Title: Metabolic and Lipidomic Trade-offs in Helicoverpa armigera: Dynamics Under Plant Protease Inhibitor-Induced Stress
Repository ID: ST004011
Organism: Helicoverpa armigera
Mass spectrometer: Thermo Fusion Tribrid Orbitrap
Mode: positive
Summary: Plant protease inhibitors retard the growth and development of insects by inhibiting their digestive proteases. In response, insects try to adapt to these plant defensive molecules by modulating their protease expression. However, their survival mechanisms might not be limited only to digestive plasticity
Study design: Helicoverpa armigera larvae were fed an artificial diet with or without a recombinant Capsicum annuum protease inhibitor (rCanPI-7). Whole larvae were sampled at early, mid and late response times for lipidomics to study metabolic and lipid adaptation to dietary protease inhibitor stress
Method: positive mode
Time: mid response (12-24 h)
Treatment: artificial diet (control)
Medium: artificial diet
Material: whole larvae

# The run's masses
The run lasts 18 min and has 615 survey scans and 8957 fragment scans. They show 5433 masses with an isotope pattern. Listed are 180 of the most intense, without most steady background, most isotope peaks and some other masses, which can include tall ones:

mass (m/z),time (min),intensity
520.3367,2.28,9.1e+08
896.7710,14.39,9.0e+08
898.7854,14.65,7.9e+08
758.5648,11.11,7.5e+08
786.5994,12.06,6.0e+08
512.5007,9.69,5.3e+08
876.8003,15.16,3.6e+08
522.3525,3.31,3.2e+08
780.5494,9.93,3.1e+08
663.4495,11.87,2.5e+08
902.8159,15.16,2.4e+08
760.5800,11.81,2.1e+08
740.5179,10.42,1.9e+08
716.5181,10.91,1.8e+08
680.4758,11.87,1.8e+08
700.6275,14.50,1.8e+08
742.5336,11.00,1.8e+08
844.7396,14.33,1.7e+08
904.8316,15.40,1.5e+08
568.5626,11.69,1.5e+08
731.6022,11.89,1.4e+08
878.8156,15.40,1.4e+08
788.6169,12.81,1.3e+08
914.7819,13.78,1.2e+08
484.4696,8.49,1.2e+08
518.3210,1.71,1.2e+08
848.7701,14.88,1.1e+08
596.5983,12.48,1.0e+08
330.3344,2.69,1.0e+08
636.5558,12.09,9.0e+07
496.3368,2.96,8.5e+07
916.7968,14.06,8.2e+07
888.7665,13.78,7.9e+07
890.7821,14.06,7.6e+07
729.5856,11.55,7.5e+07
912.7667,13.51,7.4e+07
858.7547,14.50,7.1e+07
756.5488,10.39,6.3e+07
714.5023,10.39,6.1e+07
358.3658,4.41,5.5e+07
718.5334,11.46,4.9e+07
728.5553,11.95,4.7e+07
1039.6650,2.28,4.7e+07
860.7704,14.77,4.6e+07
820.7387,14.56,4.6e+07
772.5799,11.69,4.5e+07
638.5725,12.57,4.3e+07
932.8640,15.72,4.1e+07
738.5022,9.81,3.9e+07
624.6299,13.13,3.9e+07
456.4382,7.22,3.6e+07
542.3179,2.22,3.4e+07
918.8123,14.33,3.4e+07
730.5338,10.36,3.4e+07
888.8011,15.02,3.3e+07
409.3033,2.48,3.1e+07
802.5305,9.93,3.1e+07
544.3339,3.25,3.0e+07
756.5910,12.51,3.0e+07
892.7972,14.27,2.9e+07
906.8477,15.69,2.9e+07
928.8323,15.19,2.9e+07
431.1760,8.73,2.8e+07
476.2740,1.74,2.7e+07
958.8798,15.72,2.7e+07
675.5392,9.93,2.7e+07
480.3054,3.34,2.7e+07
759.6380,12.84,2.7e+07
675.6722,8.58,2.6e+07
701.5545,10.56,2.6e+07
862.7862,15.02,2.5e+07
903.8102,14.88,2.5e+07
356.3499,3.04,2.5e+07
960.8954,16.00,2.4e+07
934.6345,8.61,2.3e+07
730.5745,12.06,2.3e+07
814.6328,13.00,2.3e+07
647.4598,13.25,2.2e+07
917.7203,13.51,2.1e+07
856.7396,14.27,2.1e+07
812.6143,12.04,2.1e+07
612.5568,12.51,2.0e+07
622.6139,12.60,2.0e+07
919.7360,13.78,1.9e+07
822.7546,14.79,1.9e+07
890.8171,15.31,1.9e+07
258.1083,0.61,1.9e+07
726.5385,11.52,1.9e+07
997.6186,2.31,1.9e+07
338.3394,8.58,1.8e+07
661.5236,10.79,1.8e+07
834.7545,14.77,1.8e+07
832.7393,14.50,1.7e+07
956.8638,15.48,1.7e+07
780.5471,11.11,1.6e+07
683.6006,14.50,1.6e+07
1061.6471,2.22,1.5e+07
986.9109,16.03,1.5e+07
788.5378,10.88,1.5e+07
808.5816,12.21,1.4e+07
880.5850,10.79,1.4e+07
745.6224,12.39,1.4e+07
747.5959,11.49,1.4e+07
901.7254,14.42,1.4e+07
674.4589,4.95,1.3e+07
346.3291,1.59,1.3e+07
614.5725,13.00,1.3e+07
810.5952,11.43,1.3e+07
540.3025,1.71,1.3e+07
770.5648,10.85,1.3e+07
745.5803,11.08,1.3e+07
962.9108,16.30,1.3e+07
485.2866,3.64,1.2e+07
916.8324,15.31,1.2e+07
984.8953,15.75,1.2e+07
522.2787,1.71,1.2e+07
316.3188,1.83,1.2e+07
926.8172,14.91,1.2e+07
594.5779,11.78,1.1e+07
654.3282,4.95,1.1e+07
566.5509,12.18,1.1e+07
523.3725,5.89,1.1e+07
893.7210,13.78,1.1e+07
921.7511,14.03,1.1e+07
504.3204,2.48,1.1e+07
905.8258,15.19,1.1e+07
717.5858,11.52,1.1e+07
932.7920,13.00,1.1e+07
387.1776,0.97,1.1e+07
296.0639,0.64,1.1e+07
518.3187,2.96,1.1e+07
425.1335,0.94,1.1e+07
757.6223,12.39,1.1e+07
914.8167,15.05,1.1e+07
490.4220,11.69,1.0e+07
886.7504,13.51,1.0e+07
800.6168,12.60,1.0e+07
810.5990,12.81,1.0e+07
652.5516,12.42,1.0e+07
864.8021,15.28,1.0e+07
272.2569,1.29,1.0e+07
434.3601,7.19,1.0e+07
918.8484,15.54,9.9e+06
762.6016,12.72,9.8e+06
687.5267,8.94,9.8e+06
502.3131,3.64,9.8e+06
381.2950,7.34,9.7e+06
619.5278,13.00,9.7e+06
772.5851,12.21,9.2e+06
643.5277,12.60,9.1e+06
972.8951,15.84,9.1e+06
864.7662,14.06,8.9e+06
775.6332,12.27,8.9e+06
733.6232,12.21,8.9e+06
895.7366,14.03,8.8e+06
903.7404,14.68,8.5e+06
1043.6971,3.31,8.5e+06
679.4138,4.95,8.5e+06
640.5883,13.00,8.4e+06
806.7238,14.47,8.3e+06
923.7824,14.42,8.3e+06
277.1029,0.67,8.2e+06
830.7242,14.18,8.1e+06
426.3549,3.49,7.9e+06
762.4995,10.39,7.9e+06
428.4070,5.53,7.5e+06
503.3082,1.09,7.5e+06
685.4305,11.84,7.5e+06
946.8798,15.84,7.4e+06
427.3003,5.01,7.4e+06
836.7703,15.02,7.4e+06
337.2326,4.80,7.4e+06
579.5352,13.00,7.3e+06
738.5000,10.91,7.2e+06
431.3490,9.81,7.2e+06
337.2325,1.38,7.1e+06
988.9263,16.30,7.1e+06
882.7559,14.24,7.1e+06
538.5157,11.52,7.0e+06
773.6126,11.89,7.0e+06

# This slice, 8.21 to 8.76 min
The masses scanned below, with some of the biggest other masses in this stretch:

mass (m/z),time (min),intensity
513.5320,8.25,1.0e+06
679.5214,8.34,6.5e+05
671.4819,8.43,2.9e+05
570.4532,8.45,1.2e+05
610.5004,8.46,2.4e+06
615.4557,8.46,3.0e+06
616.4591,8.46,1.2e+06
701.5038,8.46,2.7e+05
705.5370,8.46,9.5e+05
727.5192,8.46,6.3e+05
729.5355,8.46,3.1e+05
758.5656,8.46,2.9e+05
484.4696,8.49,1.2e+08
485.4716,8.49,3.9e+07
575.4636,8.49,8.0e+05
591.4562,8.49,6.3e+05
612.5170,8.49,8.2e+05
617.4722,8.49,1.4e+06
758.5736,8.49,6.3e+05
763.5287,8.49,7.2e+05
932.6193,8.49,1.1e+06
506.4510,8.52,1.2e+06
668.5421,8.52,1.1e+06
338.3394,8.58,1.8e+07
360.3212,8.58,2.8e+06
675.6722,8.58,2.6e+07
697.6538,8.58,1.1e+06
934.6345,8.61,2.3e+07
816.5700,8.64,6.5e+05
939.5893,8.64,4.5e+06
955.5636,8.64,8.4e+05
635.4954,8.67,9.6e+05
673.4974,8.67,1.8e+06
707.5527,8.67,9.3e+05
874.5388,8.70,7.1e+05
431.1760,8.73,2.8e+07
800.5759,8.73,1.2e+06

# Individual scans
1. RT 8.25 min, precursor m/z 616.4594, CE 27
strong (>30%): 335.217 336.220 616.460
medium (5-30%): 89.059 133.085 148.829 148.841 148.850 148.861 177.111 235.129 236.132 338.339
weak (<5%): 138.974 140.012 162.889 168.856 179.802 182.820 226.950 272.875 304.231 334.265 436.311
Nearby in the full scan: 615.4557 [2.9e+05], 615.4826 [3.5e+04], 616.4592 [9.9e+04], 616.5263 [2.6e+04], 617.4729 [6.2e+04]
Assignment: Ion formula C36H64NaO6+; adduct and structure open. What was isolated is the M+1 isotope of that ion.

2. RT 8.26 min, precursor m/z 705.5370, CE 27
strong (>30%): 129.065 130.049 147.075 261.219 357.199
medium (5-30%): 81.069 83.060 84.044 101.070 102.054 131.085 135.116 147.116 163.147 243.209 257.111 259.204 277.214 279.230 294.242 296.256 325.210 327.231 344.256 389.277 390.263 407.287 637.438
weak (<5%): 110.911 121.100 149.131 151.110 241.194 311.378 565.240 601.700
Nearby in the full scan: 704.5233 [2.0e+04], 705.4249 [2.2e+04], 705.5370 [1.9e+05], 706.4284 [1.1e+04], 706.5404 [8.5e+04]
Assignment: Low-mass fragments fit 102.054 C4H8NO2+, 101.070 C4H9N2O+.

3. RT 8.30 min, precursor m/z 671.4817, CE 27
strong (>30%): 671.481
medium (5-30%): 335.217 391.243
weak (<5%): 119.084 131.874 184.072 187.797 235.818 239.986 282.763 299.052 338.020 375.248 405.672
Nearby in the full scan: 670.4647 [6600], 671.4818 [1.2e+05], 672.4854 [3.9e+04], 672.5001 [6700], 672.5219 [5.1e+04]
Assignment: Candidate ion formulas, none certain: C34H68N2NaO9+, score 0.09.

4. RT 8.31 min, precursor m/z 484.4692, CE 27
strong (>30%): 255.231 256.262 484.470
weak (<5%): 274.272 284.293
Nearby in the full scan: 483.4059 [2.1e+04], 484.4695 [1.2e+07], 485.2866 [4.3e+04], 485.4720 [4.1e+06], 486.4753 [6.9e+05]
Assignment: Ion formula C30H62NO3+; adduct and structure open.
Fragment ions: 484.470 C30H62NO3+ precursor; 274.272 C16H36NO2+; 256.262 C16H34NO+; 255.231 C16H31O2+

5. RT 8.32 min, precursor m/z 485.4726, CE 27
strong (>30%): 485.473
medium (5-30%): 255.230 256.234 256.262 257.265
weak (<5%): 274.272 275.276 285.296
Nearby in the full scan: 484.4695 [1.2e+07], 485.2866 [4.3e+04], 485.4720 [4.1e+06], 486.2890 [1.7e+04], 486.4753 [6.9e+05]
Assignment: Ion formula C30H62NO3+; adduct and structure open. What was isolated is the M+1 isotope of that ion.

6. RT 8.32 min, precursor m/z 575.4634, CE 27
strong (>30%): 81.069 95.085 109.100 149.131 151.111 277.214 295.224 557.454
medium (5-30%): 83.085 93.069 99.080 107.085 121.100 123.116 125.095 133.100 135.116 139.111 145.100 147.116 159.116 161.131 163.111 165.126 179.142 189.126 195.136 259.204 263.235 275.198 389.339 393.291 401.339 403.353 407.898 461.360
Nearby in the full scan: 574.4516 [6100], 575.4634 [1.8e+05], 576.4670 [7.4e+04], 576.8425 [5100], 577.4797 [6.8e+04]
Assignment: Best ion formula, uncertain: C36H63O5+. A better scan would help confirm this.
Fragment ions: 557.454 C36H61O4+ (H2O lost); 461.360 C29H49O4+ (C7H14O lost); 403.353 C27H47O2+ (C9H16O3 lost); 401.339 C27H45O2+ (C9H18O3 lost); 389.339 C26H45O2+ (C10H18O3 lost); 295.224 C18H31O3+; 277.214 C18H29O2+; 275.198 C18H27O2+; 263.235 C18H31O+; 259.204 C18H27O+; 195.136 C12H19O2+; 189.126 C13H17O+; 179.142 C12H19O+; 165.126 C11H17O+; 163.111 C11H15O+; 161.131 C12H17+; 159.116 C12H15+; 151.111 C10H15O+; 149.131 C11H17+; 147.116 C11H15+; 145.100 C11H13+; 139.111 C9H15O+; 135.116 C10H15+; 133.100 C10H13+; 125.095 C8H13O+; 123.116 C9H15+; 121.100 C9H13+; 109.100 C8H13+; 107.085 C8H11+; 99.080 C6H11O+; 95.085 C7H11+; 93.069 C7H9+; 83.085 C6H11+; 81.069 C6H9+

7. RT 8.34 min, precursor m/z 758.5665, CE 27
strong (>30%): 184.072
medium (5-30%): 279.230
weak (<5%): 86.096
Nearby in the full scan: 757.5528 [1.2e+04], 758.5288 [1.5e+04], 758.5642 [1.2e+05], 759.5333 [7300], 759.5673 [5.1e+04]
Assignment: PC 34:2, C42H80NO8P, [M+H]+; phosphatidylcholine by its class-specific fragments.
Fragment ions: 279.230 C18H31O2+; 184.072 C5H15NO4P+

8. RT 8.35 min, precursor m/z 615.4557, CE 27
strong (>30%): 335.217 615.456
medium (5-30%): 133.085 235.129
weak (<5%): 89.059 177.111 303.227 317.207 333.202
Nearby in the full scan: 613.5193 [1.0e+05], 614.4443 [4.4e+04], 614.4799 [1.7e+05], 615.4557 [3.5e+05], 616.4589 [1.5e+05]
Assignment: Ion C36H64NaO6+, likely [M+Na]+ of C36H64O6; structure open.

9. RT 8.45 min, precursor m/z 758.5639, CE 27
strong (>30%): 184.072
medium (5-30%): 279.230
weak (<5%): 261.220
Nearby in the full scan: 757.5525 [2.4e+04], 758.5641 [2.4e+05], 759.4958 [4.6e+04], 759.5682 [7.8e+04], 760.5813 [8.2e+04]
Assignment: Ion C42H81NO8P+, likely [M+H]+ of C42H80NO8P; structure open.
Fragment ions: 279.230 C18H31O2+; 261.220 C18H29O+; 184.072 C5H15NO4P+

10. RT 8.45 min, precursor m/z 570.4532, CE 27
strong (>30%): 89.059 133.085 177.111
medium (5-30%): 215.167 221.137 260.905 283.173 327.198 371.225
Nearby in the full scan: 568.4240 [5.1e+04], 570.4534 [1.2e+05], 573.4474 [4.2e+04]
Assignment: Ion C29H64NO9+, likely [M+NH4]+ of C29H60O9; structure open.
Possible structures for C29H60O9 [M+NH4]+ (probability): CCCCCCCCCCCC(C)OCCOCCOCCOCCOCCOCCOCCOCCO, p=0.26; CCCCCCCCCCCCCOCCOCCOCCOCCOCCOCCOCCOCCO, p=0.14; CCCCCCCCCCC(CC)OCCOCCOCCOCCOCCOCCOCCOCCO (in silico), p=0.04; CCCCCCC(CCCCCC)OCCOCCOCCOCCOCCOCCOCCOCCO (in silico), p=0.03; not listed, p=0.53
Fragment ions: 371.225 C16H35O9+ (C13H29N lost); 327.198 C14H31O8+; 283.173 C12H27O7+; 221.137 C10H21O5+; 177.111 C8H17O4+; 133.085 C6H13O3+; 89.059 C4H9O2+

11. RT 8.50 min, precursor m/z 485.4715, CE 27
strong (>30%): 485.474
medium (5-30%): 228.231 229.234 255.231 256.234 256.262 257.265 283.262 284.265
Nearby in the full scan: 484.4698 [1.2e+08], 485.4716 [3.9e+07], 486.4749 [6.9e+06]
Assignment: Best ion formula, uncertain: C30H62NO3+. What was isolated is the M+1 isotope of that ion.

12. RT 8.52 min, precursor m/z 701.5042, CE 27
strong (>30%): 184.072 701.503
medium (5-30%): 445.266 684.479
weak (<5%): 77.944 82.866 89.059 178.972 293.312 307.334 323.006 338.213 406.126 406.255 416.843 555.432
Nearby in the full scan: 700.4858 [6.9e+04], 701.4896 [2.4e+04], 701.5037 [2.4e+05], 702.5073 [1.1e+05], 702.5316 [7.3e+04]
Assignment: Losses from the precursor: NH3 to 684.479. Low-mass fragments fit 89.059 C4H9O2+.

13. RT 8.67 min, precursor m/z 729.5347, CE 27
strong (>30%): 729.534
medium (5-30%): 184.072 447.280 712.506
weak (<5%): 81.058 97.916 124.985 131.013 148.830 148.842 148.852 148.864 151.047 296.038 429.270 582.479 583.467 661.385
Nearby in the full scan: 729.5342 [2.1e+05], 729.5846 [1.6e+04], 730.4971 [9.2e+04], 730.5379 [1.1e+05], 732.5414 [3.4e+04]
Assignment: Losses from the precursor: NH3 to 712.506.

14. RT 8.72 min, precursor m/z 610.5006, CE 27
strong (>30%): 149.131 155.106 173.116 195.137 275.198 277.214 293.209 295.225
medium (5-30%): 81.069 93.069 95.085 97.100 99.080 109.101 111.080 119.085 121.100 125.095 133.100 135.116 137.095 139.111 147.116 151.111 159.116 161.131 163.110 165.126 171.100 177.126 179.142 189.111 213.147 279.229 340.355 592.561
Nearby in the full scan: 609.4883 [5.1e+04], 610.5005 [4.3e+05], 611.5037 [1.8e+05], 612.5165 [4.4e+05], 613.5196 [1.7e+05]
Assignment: This mass peaks at the same time as that of scan 8, and the two masses fit one molecule, C36H64O6, as [M+Na]+ there and [M+NH4]+ here. That would make the ion C36H68NO6+.
Fragment ions: 340.355 C22H46NO+; 295.225 C18H31O3+; 293.209 C18H29O3+; 279.229 C18H31O2+; 277.214 C18H29O2+; 275.198 C18H27O2+; 213.147 C12H21O3+; 195.137 C12H19O2+; 189.111 C9H17O4+; 179.142 C12H19O+; 177.126 C12H17O+; 173.116 C9H17O3+; 171.100 C9H15O3+; 165.126 C11H17O+; 163.110 C11H15O+; 161.131 C12H17+; 159.116 C12H15+; 155.106 C9H15O2+; 151.111 C10H15O+; 149.131 C11H17+; 147.116 C11H15+; 139.111 C9H15O+; 137.095 C9H13O+; 135.116 C10H15+; 133.100 C10H13+; 125.095 C8H13O+; 121.100 C9H13+; 119.085 C9H11+; 111.080 C7H11O+; 109.101 C8H13+; 99.080 C6H11O+; 97.100 C7H13+; 95.085 C7H11+; 93.069 C7H9+; 81.069 C6H9+

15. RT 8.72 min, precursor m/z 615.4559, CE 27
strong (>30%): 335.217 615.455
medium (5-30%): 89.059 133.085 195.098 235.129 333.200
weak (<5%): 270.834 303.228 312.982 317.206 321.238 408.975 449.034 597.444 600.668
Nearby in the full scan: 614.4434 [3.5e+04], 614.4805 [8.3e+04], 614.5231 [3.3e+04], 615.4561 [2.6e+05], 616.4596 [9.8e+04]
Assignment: Ion C36H64NaO6+, likely [M+Na]+ of C36H64O6; structure open. Likely class: Fatty Acyls.
Fragment ions: 615.455 C36H64NaO6+ precursor; 597.444 C36H62NaO5+ (H2O lost); 235.129 C12H20NaO3+; 195.098 C9H16NaO3+

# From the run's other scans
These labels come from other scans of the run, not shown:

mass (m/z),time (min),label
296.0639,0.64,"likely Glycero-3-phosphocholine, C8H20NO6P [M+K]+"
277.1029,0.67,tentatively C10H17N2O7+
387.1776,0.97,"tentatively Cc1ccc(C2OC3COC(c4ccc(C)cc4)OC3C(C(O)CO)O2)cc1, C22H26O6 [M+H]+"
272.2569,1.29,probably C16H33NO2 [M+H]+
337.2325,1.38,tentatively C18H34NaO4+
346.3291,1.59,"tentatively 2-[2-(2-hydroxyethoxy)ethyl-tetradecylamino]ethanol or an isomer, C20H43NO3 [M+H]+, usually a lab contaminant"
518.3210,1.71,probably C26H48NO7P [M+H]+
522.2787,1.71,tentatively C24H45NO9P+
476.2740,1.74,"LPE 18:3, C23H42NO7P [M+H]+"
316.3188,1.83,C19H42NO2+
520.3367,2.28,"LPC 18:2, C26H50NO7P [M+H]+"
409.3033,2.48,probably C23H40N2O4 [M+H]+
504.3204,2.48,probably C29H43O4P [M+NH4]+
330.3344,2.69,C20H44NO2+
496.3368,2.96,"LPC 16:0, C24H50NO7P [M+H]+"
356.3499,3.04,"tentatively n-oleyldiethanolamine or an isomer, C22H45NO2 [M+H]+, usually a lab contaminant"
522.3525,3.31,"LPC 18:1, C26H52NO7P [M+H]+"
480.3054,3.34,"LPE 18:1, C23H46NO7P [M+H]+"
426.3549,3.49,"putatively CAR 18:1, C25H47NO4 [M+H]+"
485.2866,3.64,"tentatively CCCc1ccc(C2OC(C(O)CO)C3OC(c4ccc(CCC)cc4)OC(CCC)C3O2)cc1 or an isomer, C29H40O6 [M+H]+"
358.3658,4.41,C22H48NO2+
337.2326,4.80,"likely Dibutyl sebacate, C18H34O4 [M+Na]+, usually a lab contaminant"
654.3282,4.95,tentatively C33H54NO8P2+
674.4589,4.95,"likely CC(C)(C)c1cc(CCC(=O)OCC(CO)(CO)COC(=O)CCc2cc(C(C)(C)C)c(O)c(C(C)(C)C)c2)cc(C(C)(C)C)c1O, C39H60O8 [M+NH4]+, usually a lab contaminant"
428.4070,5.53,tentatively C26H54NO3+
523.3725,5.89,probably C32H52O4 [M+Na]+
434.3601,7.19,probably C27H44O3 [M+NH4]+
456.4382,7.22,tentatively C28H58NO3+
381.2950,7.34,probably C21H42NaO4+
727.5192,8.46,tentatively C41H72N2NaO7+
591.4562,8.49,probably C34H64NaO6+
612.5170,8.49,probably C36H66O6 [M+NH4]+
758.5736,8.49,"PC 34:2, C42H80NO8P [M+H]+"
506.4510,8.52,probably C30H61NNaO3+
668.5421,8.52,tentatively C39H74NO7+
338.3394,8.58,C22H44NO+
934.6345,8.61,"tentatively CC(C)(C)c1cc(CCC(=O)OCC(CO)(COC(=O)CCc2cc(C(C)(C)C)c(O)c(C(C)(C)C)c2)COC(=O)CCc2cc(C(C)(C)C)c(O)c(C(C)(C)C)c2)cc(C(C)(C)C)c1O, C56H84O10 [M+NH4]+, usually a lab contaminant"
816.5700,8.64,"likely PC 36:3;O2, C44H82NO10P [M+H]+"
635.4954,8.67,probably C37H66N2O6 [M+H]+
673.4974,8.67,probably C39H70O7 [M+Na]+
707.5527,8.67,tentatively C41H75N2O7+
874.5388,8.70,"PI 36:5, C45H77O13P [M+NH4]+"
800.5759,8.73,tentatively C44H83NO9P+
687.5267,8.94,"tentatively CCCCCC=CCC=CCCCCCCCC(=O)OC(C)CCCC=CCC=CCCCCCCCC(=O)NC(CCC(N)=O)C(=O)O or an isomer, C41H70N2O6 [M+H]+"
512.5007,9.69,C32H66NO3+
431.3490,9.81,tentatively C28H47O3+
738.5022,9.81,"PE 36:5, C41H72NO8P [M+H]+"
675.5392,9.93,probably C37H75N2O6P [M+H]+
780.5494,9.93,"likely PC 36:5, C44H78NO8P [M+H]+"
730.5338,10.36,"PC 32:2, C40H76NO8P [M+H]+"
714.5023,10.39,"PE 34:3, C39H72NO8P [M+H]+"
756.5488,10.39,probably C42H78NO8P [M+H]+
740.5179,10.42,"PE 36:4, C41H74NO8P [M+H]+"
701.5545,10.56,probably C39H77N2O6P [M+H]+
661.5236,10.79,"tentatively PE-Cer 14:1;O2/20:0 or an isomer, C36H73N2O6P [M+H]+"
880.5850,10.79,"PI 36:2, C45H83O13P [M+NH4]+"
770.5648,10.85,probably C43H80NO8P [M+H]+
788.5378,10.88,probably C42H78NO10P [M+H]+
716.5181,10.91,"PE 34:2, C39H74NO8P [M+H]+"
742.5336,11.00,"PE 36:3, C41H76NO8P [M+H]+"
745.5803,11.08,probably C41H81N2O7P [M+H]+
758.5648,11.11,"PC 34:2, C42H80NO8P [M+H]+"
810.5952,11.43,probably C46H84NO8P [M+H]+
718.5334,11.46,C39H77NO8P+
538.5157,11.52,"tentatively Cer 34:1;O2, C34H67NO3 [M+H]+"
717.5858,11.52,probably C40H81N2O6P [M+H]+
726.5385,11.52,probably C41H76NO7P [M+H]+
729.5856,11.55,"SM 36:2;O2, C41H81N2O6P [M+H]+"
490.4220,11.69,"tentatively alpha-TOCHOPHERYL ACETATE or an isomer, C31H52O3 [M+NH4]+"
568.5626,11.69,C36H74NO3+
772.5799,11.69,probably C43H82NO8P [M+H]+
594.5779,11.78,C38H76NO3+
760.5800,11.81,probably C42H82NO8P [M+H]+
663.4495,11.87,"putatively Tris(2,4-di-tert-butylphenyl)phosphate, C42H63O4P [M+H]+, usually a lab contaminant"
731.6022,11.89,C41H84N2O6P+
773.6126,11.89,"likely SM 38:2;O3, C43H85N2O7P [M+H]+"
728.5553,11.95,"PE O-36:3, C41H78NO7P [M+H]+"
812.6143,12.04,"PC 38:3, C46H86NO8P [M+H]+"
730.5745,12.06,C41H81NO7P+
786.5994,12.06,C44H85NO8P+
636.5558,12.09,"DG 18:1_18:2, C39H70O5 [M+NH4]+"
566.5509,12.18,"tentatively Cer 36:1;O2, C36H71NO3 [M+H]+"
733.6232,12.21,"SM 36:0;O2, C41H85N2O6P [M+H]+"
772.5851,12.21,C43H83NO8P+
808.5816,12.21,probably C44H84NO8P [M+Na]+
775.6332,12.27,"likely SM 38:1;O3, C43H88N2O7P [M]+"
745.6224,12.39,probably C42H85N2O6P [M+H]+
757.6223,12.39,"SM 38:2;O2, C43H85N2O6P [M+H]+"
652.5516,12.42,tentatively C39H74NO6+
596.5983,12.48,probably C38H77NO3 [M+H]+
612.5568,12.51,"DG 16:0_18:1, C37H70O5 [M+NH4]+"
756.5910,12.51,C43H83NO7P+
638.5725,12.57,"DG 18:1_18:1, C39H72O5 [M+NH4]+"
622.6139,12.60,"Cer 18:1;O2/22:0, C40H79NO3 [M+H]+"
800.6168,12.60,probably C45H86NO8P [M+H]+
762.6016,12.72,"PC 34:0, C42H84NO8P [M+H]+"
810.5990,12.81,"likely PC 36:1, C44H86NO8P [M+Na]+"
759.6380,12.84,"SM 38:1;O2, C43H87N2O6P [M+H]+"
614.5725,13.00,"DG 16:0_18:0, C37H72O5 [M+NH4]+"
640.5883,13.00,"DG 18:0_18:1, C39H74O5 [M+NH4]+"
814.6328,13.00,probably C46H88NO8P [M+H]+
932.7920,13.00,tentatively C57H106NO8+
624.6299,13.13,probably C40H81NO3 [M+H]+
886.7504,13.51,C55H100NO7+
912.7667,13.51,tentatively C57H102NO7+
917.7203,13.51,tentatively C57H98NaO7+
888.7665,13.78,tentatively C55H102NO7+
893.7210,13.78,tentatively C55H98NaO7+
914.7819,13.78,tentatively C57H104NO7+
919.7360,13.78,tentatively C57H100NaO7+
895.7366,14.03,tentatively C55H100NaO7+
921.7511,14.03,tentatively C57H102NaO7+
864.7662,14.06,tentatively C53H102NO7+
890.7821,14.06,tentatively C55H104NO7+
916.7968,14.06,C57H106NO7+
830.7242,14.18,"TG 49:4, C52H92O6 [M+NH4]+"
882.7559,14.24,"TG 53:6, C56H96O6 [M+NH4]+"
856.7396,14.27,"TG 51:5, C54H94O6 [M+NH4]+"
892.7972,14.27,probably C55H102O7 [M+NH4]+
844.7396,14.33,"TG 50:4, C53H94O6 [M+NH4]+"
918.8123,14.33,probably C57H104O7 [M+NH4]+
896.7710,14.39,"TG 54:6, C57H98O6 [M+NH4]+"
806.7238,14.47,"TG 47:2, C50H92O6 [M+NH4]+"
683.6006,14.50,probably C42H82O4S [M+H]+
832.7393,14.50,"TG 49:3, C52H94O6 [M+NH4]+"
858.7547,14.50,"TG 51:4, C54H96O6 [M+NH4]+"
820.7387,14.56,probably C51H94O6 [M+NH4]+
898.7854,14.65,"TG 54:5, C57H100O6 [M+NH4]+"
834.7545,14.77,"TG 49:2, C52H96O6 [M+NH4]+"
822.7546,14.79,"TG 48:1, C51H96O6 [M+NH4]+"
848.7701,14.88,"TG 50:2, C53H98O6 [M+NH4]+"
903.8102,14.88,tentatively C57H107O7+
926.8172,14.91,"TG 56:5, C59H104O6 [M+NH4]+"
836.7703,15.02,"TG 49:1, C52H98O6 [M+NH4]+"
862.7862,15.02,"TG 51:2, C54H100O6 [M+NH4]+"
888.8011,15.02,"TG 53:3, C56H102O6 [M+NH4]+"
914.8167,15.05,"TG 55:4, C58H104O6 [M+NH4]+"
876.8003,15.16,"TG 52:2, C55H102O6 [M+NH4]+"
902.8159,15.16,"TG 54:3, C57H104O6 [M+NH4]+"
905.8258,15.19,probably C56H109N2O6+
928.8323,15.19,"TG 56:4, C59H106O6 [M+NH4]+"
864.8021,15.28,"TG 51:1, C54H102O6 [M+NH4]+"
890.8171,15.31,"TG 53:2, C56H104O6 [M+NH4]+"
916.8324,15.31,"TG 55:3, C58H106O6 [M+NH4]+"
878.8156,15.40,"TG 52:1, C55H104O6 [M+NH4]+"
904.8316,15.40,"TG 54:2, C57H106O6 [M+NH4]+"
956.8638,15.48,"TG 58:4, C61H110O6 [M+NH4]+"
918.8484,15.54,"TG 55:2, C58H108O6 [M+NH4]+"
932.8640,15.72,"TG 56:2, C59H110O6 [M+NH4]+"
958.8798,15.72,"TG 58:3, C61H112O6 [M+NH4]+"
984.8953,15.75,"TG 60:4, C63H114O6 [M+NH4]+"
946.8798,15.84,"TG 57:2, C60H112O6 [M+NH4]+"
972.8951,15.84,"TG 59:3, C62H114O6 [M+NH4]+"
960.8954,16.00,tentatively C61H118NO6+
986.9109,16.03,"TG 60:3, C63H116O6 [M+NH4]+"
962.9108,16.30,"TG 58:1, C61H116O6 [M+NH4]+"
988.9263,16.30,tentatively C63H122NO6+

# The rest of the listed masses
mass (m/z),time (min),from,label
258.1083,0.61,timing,probably [M+H]+ of the molecule that gives 296.0639 (likely Glycero-3-phosphocholine)
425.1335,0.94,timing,probably [M+K]+ of the molecule that gives 387.1776 (C22H26O6)
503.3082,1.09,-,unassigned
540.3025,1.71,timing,probably [M+Na]+ of the molecule that gives 518.3210 (C26H48NO7P)
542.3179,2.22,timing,probably [M+Na]+ of the molecule that gives 520.3367 (LPC 18:2)
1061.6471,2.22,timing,probably [2M+Na]+ of the molecule that gives 520.3367 (LPC 18:2)
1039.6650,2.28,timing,probably [2M+H]+ of the molecule that gives 520.3367 (LPC 18:2)
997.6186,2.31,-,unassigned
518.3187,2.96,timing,probably [M+Na]+ of the molecule that gives 496.3368 (LPC 16:0)
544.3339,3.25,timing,probably [M+Na]+ of the molecule that gives 522.3525 (LPC 18:1)
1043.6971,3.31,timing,probably [2M+H]+ of the molecule that gives 522.3525 (LPC 18:1)
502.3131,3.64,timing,probably [M+NH4]+ of the molecule that gives 485.2866 (C29H40O6)
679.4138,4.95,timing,"probably [M+Na]+ of the molecule that gives 674.4589 (C39H60O8), usually a lab contaminant"
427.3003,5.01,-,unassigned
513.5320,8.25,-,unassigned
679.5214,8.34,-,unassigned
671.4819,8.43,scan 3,unassigned
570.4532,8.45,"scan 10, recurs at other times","probably C29H60O9 [M+NH4]+ (perhaps background, or a peak's tail)"
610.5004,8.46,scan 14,probably C36H64O6 [M+NH4]+
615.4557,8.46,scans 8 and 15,probably C36H64O6 [M+Na]+
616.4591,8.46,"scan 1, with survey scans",probably an isotope peak of 615.4557
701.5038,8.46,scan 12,unassigned
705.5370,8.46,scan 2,unassigned
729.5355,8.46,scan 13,unassigned
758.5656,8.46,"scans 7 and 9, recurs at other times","PC 34:2, C42H80NO8P [M+H]+ (perhaps background, or a peak's tail)"
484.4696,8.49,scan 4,C30H62NO3+
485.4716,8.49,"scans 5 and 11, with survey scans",probably an isotope peak of 484.4696
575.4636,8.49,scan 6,tentatively C36H63O5+
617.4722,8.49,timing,probably [M+Na]+ of the molecule that gives 612.5170 (C36H66O6)
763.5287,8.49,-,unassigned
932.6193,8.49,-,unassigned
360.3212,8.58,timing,probably [M+Na]+ of the molecule that gives 338.3394 (C22H43NO)
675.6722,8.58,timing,probably [2M+H]+ of the molecule that gives 338.3394 (C22H43NO)
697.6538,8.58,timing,probably [2M+Na]+ of the molecule that gives 338.3394 (C22H43NO)
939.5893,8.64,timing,"probably [M+Na]+ of the molecule that gives 934.6345 (C56H84O10), usually a lab contaminant"
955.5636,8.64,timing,"probably [M+K]+ of the molecule that gives 934.6345 (C56H84O10), usually a lab contaminant"
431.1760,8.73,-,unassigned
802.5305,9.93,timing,probably [M+Na]+ of the molecule that gives 780.5494 (likely PC 36:5)
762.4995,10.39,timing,probably [M+Na]+ of the molecule that gives 740.5179 (PE 36:4)
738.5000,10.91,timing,probably [M+Na]+ of the molecule that gives 716.5181 (PE 34:2)
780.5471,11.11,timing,probably [M+Na]+ of the molecule that gives 758.5648 (PC 34:2)
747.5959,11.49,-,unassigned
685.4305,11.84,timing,"probably [M+Na]+ of the molecule that gives 663.4495 (putatively Tris(2,4-di-tert-butylphenyl)phosphate), usually a lab contaminant"
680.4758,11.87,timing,"probably [M+NH4]+ of the molecule that gives 663.4495 (putatively Tris(2,4-di-tert-butylphenyl)phosphate), usually a lab contaminant"
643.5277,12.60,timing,probably [M+Na]+ of the molecule that gives 638.5725 (DG 18:1_18:1)
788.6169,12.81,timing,probably [M+H]+ of the molecule that gives 810.5990 (likely PC 36:1)
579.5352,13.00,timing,probably [M+H-H2O]+ of the molecule that gives 614.5725 (DG 16:0_18:0)
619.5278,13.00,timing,probably [M+Na]+ of the molecule that gives 614.5725 (DG 16:0_18:0)
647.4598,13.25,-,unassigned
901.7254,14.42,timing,probably [M+Na]+ of the molecule that gives 896.7710 (TG 54:6)
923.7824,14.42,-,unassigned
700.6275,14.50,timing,probably [M+NH4]+ of the molecule that gives 683.6006 (C42H82O4S)
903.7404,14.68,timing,probably [M+Na]+ of the molecule that gives 898.7854 (TG 54:5)
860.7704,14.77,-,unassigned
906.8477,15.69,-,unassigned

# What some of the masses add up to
- At 0.64 min, 2 masses probably come from one molecule, likely Glycero-3-phosphocholine (C8H20NO6P): 296.0639 [M+K]+ and 258.1083 [M+H]+.
- At 0.97 min, 2 masses probably come from one molecule, tentatively Cc1ccc(C2OC3COC(c4ccc(C)cc4)OC3C(C(O)CO)O2)cc1 (C22H26O6): 387.1776 [M+H]+ and 425.1335 [M+K]+.
- At 1.71 min, 2 masses probably come from one molecule, C26H48NO7P: 518.3210 [M+H]+ and 540.3025 [M+Na]+.
- At 2.28 min, 4 masses probably come from one molecule, LPC 18:2 (C26H50NO7P): 520.3367 [M+H]+, 542.3179 [M+Na]+, 1039.6650 [2M+H]+ and 1061.6471 [2M+Na]+.
- At 2.96 min, 2 masses probably come from one molecule, LPC 16:0 (C24H50NO7P): 496.3368 [M+H]+ and 518.3187 [M+Na]+.
- At 3.31 min, 3 masses probably come from one molecule, LPC 18:1 (C26H52NO7P): 522.3525 [M+H]+, 544.3339 [M+Na]+ and 1043.6971 [2M+H]+.
- At 3.64 min, 2 masses probably come from one molecule, tentatively CCCc1ccc(C2OC(C(O)CO)C3OC(c4ccc(CCC)cc4)OC(CCC)C3O2)cc1 or an isomer (C29H40O6): 485.2866 [M+H]+ and 502.3131 [M+NH4]+.
- At 4.95 min, 2 masses probably come from one molecule, likely CC(C)(C)c1cc(CCC(=O)OCC(CO)(CO)COC(=O)CCc2cc(C(C)(C)C)c(O)c(C(C)(C)C)c2)cc(C(C)(C)C)c1O (C39H60O8), usually a lab contaminant: 674.4589 [M+NH4]+ and 679.4138 [M+Na]+.
- At 8.49 min, 2 masses probably come from one molecule, C36H66O6: 612.5170 [M+NH4]+ and 617.4722 [M+Na]+.
- At 8.58 min, 4 masses probably come from one molecule, C22H43NO: 338.3394 [M+H]+, 360.3212 [M+Na]+, 675.6722 [2M+H]+ and 697.6538 [2M+Na]+.
- At 8.61 min, 3 masses probably come from one molecule, tentatively CC(C)(C)c1cc(CCC(=O)OCC(CO)(COC(=O)CCc2cc(C(C)(C)C)c(O)c(C(C)(C)C)c2)COC(=O)CCc2cc(C(C)(C)C)c(O)c(C(C)(C)C)c2)cc(C(C)(C)C)c1O (C56H84O10), usually a lab contaminant: 934.6345 [M+NH4]+, 939.5893 [M+Na]+ and 955.5636 [M+K]+.
- At 9.93 min, 2 masses probably come from one molecule, likely PC 36:5 (C44H78NO8P): 780.5494 [M+H]+ and 802.5305 [M+Na]+.
- At 10.42 min, 2 masses probably come from one molecule, PE 36:4 (C41H74NO8P): 740.5179 [M+H]+ and 762.4995 [M+Na]+.
- At 10.91 min, 2 masses probably come from one molecule, PE 34:2 (C39H74NO8P): 716.5181 [M+H]+ and 738.5000 [M+Na]+.
- At 11.11 min, 2 masses probably come from one molecule, PC 34:2 (C42H80NO8P): 758.5648 [M+H]+ and 780.5471 [M+Na]+.
- At 11.87 min, 3 masses probably come from one molecule, putatively Tris(2,4-di-tert-butylphenyl)phosphate (C42H63O4P), usually a lab contaminant: 663.4495 [M+H]+, 685.4305 [M+Na]+ and 680.4758 [M+NH4]+.
- At 12.57 min, 2 masses probably come from one molecule, DG 18:1_18:1 (C39H72O5): 638.5725 [M+NH4]+ and 643.5277 [M+Na]+.
- At 12.81 min, 2 masses probably come from one molecule, likely PC 36:1 (C44H86NO8P): 810.5990 [M+Na]+ and 788.6169 [M+H]+.
- At 13.00 min, 3 masses probably come from one molecule, DG 16:0_18:0 (C37H72O5): 614.5725 [M+NH4]+, 619.5278 [M+Na]+ and 579.5352 [M+H-H2O]+.
- At 14.39 min, 2 masses probably come from one molecule, TG 54:6 (C57H98O6): 896.7710 [M+NH4]+ and 901.7254 [M+Na]+.
- At 14.50 min, 2 masses probably come from one molecule, C42H82O4S: 683.6006 [M+H]+ and 700.6275 [M+NH4]+.
- At 14.65 min, 2 masses probably come from one molecule, TG 54:5 (C57H100O6): 898.7854 [M+NH4]+ and 903.7404 [M+Na]+.